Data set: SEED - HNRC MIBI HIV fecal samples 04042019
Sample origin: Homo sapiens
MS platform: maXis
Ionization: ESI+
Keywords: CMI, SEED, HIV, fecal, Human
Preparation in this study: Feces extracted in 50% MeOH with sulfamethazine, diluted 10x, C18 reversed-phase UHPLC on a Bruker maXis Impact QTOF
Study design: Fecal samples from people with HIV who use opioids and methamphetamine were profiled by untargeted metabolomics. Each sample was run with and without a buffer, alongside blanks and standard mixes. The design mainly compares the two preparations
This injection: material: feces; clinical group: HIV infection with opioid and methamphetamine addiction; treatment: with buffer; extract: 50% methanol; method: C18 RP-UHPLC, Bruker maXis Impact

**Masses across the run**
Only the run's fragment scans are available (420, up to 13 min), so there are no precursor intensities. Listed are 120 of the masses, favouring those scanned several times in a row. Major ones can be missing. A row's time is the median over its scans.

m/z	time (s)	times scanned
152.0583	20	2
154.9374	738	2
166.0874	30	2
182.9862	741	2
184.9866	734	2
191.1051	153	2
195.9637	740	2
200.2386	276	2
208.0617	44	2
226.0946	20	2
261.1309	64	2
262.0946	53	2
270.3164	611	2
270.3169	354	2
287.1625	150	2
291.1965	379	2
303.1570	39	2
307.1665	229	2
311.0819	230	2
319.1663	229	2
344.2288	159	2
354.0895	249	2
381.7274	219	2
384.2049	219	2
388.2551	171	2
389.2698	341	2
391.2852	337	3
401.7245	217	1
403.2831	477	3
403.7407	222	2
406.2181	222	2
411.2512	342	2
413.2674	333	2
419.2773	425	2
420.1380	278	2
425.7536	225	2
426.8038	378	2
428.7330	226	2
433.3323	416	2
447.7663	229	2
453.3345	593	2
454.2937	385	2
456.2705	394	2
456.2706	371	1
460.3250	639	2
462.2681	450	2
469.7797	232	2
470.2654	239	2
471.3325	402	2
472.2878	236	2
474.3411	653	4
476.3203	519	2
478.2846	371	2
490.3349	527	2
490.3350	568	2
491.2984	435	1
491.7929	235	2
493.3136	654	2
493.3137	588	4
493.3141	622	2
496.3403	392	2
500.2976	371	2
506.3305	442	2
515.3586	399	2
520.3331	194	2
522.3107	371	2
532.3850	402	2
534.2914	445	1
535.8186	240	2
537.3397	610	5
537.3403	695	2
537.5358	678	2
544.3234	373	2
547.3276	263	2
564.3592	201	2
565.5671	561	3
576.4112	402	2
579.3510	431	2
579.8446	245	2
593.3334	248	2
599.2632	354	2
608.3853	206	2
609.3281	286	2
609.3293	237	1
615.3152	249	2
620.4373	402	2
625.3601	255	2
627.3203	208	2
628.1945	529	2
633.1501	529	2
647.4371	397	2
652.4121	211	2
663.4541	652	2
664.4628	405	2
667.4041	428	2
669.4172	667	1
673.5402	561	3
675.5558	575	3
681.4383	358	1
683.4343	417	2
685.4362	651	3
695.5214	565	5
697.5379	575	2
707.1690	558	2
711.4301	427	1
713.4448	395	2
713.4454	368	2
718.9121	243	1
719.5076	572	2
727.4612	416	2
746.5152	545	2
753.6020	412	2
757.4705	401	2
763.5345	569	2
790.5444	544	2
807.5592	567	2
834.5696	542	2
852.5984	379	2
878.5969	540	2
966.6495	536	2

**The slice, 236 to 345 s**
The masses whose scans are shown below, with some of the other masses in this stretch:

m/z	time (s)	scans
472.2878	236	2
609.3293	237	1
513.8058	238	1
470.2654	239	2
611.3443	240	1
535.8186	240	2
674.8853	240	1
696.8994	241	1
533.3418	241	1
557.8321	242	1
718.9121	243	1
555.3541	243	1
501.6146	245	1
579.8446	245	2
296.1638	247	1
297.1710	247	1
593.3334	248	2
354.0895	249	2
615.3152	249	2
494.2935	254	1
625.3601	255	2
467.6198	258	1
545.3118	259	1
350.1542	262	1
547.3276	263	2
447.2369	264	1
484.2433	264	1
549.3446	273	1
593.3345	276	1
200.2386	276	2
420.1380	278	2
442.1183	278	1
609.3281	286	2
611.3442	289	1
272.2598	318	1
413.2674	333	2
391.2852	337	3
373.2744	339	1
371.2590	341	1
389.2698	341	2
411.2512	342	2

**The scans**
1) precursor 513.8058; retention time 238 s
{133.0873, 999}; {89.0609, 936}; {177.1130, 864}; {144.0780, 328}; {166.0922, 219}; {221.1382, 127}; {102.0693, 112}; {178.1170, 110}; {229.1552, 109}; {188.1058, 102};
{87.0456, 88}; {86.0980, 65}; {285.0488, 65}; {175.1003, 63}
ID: By mass alone: 89.0609 C4H9O2+, 87.0456 C4H7O2+, 86.0980 C5H12N+.

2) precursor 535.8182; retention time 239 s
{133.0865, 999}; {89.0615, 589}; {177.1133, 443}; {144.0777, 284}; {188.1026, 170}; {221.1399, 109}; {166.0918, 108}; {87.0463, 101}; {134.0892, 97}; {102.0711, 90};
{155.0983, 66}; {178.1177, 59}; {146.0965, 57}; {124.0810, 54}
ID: By mass alone: 144.0777 C5H10N3O2+, 89.0615 C4H9O2+.

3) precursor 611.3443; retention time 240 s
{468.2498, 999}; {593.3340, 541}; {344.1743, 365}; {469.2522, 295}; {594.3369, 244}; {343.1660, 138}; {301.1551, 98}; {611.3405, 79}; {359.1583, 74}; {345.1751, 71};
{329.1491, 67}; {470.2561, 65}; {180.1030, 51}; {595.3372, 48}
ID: Likely formula C33H46N4O7 ([M+H]+, ion C33H47N4O7+).

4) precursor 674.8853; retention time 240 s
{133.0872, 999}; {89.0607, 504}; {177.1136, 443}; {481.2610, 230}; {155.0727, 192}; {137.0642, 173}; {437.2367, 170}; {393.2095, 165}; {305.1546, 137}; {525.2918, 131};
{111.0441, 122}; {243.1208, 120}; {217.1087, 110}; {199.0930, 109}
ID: By mass alone: 89.0607 C4H9O2+.

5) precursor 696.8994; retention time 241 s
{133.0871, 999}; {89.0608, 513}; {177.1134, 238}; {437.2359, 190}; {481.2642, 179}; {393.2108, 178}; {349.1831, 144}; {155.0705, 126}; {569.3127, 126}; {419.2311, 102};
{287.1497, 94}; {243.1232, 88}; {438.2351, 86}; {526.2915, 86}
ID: By mass alone: 89.0608 C4H9O2+.

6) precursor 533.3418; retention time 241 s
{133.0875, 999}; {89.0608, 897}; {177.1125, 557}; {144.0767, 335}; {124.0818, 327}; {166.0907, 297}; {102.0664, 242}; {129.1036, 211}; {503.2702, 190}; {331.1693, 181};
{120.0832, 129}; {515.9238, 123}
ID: By mass alone: 133.0875 C6H13O3+, 102.0664 C3H8N3O+, 89.0608 C4H9O2+.

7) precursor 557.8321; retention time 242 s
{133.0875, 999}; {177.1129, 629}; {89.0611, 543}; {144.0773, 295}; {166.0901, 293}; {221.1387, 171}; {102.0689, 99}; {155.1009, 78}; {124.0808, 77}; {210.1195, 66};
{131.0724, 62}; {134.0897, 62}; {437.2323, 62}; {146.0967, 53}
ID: By mass alone: 144.0773 C5H10N3O2+, 133.0875 C6H13O3+, 131.0724 C6H11O3+, 89.0611 C4H9O2+.

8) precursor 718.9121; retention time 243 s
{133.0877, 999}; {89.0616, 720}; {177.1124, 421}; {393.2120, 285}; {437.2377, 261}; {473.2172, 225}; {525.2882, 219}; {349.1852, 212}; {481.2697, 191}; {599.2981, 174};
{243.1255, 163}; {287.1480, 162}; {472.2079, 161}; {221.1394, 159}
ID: By mass alone: 133.0877 C6H13O3+.

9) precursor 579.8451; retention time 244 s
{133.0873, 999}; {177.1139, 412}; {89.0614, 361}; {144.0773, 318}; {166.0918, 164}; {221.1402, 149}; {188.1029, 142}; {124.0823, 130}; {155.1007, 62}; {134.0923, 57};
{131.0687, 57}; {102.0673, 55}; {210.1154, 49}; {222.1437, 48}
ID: By mass alone: 144.0773 C5H10N3O2+, 89.0614 C4H9O2+.

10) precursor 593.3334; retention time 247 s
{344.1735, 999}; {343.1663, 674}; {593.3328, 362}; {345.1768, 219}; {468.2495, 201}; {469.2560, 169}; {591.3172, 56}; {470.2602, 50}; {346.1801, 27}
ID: Likely formula C33H44N4O6 ([M+H]+, ion C33H45N4O6+). Confidence 0.73. Likely class: Tetrapyrroles and derivatives.
Ranked candidates for C33H44N4O6 [M+H]+: 0.16 CCC1=C(C)C(Cc2[nH]c(C=C3N=C(CC4NC(=O)C(C)C4CC)C(C)=C3CCC(=O)O)c(CCC(=O)O)c2C)NC1=O (in silico) | 0.84 not listed
Peak formulas, by exact mass: m/z 344.1735 C14H24N4O6+• | m/z 593.3328 C33H45N4O6+ precursor

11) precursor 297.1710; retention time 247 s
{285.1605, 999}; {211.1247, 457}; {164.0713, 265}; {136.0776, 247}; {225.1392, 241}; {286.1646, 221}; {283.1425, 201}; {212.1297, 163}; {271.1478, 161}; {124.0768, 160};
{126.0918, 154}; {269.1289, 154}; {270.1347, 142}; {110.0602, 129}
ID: By mass alone: 136.0776 C8H10NO+.

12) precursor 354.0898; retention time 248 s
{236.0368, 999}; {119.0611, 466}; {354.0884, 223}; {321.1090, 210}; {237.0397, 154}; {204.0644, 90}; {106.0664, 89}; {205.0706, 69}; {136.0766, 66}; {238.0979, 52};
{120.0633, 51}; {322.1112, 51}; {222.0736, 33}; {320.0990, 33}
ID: Likely Cc1c(OCC(F)(F)F)ccnc1CSc1nc2ccccc2[nH]1 (C16H14F3N3OS, [M+H]+). Confidence 0.82. Likely class: Benzimidazoles.
Ranked candidates for C16H14F3N3OS [M+H]+: 0.82 Cc1c(OCC(F)(F)F)ccnc1CSc1nc2ccccc2[nH]1 | 0.18 not listed
Peak formulas, by exact mass: m/z 119.0611 C7H7N2+ (piece *c1nc2ccccc2[nH]1) | m/z 136.0766 C8H10NO+ | m/z 205.0706 C12H13OS+ | m/z 321.1090 C16H14F3N3O+• | m/z 354.0884 C16H15F3N3OS+ precursor

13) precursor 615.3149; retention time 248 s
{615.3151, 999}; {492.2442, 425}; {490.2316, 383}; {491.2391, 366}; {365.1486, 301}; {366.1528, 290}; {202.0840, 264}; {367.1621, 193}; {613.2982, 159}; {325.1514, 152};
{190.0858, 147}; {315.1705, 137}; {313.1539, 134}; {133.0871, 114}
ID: Elutes with scan 10, and together they fit one molecule, C33H44N4O6, as [M+H]+ there and [M+Na]+ here. From this scan alone: Unknown.

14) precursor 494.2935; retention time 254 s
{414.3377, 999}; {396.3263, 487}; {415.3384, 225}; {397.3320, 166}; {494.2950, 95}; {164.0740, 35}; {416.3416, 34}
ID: Likely formula C27H43NO5S ([M+H]+, ion C27H44NO5S+). Confidence 0.81.
Peak formulas, by exact mass: m/z 414.3377 C27H44NO2+ loss of SO3 | m/z 494.2950 C27H44NO5S+ precursor

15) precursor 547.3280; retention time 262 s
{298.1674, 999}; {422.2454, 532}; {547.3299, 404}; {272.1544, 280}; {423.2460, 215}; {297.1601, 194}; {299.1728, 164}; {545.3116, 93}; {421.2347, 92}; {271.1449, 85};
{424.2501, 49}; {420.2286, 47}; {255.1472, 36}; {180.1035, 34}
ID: Ion formula probably C32H43N4O4+. A better scan would help confirm this. Confidence 0.71.
Peak formulas, by exact mass: m/z 271.1449 C16H19N2O2+ | m/z 272.1544 C16H20N2O2+• | m/z 297.1601 C13H21N4O4+ | m/z 298.1674 C13H22N4O4+• | m/z 422.2454 C25H32N3O3+ | m/z 547.3299 C32H43N4O4+ precursor

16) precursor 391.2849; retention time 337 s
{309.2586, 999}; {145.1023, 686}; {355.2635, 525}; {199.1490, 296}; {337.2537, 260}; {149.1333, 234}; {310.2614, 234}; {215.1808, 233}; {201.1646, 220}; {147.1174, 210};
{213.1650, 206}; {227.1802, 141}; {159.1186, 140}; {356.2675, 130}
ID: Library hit: 12-Ketolithocholic acid; C24H38O4; [M+H]+; CC(CCC(=O)O)C1CCC2C3CCC4CC(O)CCC4(C)C3CC(=O)C12C. Class: Lipids and lipid-like molecules > Steroids and steroid derivatives.
Peak formulas, by exact mass: m/z 145.1023 C11H13+ | m/z 147.1174 C11H15+ | m/z 149.1333 C11H17+ | m/z 159.1186 C12H15+ | m/z 199.1490 C15H19+ | m/z 201.1646 C15H21+ | m/z 213.1650 C16H21+ | m/z 215.1808 C16H23+ | m/z 227.1802 C17H23+ | m/z 309.2586 C23H33+ | m/z 337.2537 C24H33O+ loss of 3 H2O

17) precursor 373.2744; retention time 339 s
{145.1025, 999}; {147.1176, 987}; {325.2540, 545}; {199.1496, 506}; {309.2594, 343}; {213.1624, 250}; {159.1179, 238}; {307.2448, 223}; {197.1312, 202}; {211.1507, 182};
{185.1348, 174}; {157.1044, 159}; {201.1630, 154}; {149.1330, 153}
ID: Elutes with scan 16, and the two masses fit one molecule, C24H38O4, as [M+H]+ there and [M+H-H2O]+ here. That would make the ion C24H37O3+.
Peak formulas, by exact mass: m/z 145.1025 C11H13+ | m/z 147.1176 C11H15+ | m/z 149.1330 C11H17+ | m/z 159.1179 C12H15+ | m/z 185.1348 C14H17+ | m/z 199.1496 C15H19+ | m/z 211.1507 C16H19+ | m/z 307.2448 C23H31+ | m/z 309.2594 C23H33+ loss of CH2O2 + H2O | m/z 325.2540 C23H33O+ loss of CH4O2

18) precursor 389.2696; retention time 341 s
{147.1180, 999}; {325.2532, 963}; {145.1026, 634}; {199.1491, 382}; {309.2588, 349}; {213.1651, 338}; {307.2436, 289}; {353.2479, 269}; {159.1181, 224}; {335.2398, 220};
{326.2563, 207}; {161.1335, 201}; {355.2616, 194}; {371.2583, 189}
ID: Ion formula C24H37O4+; adduct and structure open. Confidence 1.00. Likely class: Steroids and steroid derivatives.
Peak formulas, by exact mass: m/z 145.1026 C11H13+ | m/z 147.1180 C11H15+ | m/z 159.1181 C12H15+ | m/z 161.1335 C12H17+ | m/z 199.1491 C15H19+ | m/z 213.1651 C16H21+ | m/z 307.2436 C23H31+ | m/z 309.2588 C23H33+ loss of CH4O4 | m/z 325.2532 C23H33O+ loss of CH2O2 + H2O | m/z 335.2398 C24H31O+ loss of 3 H2O

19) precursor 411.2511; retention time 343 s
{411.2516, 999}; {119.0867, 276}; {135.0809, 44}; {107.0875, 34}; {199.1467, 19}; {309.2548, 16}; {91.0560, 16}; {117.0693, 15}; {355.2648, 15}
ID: [M+Na]+ of C24H36O4; best candidate, uncertain: 3,12-Diketocholanic acid, CC(CCC(=O)O)C1CCC2C3CCC4CC(=O)CCC4(C)C3CC(=O)C12C. A better scan would help confirm this. Confidence 0.52.
Ranked candidates for C24H36O4 [M+Na]+: 0.52 3,12-Diketocholanic acid, CC(CCC(=O)O)C1CCC2C3CCC4CC(=O)CCC4(C)C3CC(=O)C12C | 0.09 3,7-Diketocholanic acid, CC(CCC(=O)O)C1CCC2C3C(=O)CC4CC(=O)CCC4(C)C3CCC12C | 0.07 3,6-Diketocholanic acid, CC(CCC(=O)O)C1CCC2C3CC(=O)C4CC(=O)CCC4(C)C3CCC12C | 0.32 not listed
Peak formulas, by exact mass: m/z 91.0560 C7H7+ | m/z 119.0867 C9H11+ | m/z 135.0809 C9H11O+ | m/z 411.2516 C24H36NaO4+ precursor

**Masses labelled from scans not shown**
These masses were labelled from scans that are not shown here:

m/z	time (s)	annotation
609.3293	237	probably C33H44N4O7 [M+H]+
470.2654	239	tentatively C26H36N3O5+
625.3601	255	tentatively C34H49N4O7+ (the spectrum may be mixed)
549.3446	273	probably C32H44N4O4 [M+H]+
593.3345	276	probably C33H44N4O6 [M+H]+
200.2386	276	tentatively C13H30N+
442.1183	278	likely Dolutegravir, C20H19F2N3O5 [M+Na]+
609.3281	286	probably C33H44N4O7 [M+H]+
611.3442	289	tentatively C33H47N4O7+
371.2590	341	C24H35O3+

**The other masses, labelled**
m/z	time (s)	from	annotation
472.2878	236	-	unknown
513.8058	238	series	likely a PEG-type polymer or detergent, in a series 44.026 Da apart in neutral mass
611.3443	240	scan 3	probably C33H46N4O7 [M+H]+
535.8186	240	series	likely a PEG-type polymer or detergent, in a series 44.026 Da apart in neutral mass
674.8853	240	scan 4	unknown
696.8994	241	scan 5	unknown
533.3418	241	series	likely a PEG-type polymer or detergent, in a series 44.026 Da apart in neutral mass
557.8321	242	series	likely a PEG-type polymer or detergent, in a series 44.026 Da apart in neutral mass
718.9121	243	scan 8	unknown
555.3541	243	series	likely a PEG-type polymer or detergent, in a series 44.026 Da apart in neutral mass
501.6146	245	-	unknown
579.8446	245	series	likely a PEG-type polymer or detergent, in a series 44.026 Da apart in neutral mass
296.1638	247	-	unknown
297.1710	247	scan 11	unknown
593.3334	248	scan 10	probably C33H44N4O6 [M+H]+
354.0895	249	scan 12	likely Cc1c(OCC(F)(F)F)ccnc1CSc1nc2ccccc2[nH]1, C16H14F3N3OS [M+H]+
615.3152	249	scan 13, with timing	probably [M+Na]+ of the molecule that gives 593.3334 (C33H44N4O6)
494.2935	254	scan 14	probably C27H43NO5S [M+H]+
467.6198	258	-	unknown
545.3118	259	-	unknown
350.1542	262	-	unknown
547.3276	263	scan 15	tentatively C32H43N4O4+
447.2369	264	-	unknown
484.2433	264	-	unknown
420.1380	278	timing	probably [M+H]+ of the molecule that gives 442.1183 (likely Dolutegravir)
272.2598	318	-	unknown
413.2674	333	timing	probably [M+Na]+ of the molecule that gives 391.2852 (putatively 12-Ketolithocholic acid)
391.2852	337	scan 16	putatively 12-Ketolithocholic acid, C24H38O4 [M+H]+
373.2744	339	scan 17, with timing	probably [M+H-H2O]+ of the molecule that gives 391.2852 (putatively 12-Ketolithocholic acid)
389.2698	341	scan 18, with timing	probably [M+H]+ of the molecule that gives 411.2512 (tentatively 3,12-Diketocholanic acid)
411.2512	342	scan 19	tentatively 3,12-Diketocholanic acid, C24H36O4 [M+Na]+

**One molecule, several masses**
- At 248 s, 2 masses probably come from one molecule, C33H44N4O6: 593.3334 [M+H]+ and 615.3152 [M+Na]+.
- At 278 s, 2 masses probably come from one molecule, likely Dolutegravir (C20H19F2N3O5): 442.1183 [M+Na]+ and 420.1380 [M+H]+.
- At 337 s, 3 masses probably come from one molecule, putatively 12-Ketolithocholic acid (C24H38O4): 391.2852 [M+H]+, 413.2674 [M+Na]+ and 373.2744 [M+H-H2O]+.
- At 342 s, 2 masses probably come from one molecule, tentatively 3,12-Diketocholanic acid (C24H36O4): 411.2512 [M+Na]+ and 389.2698 [M+H]+.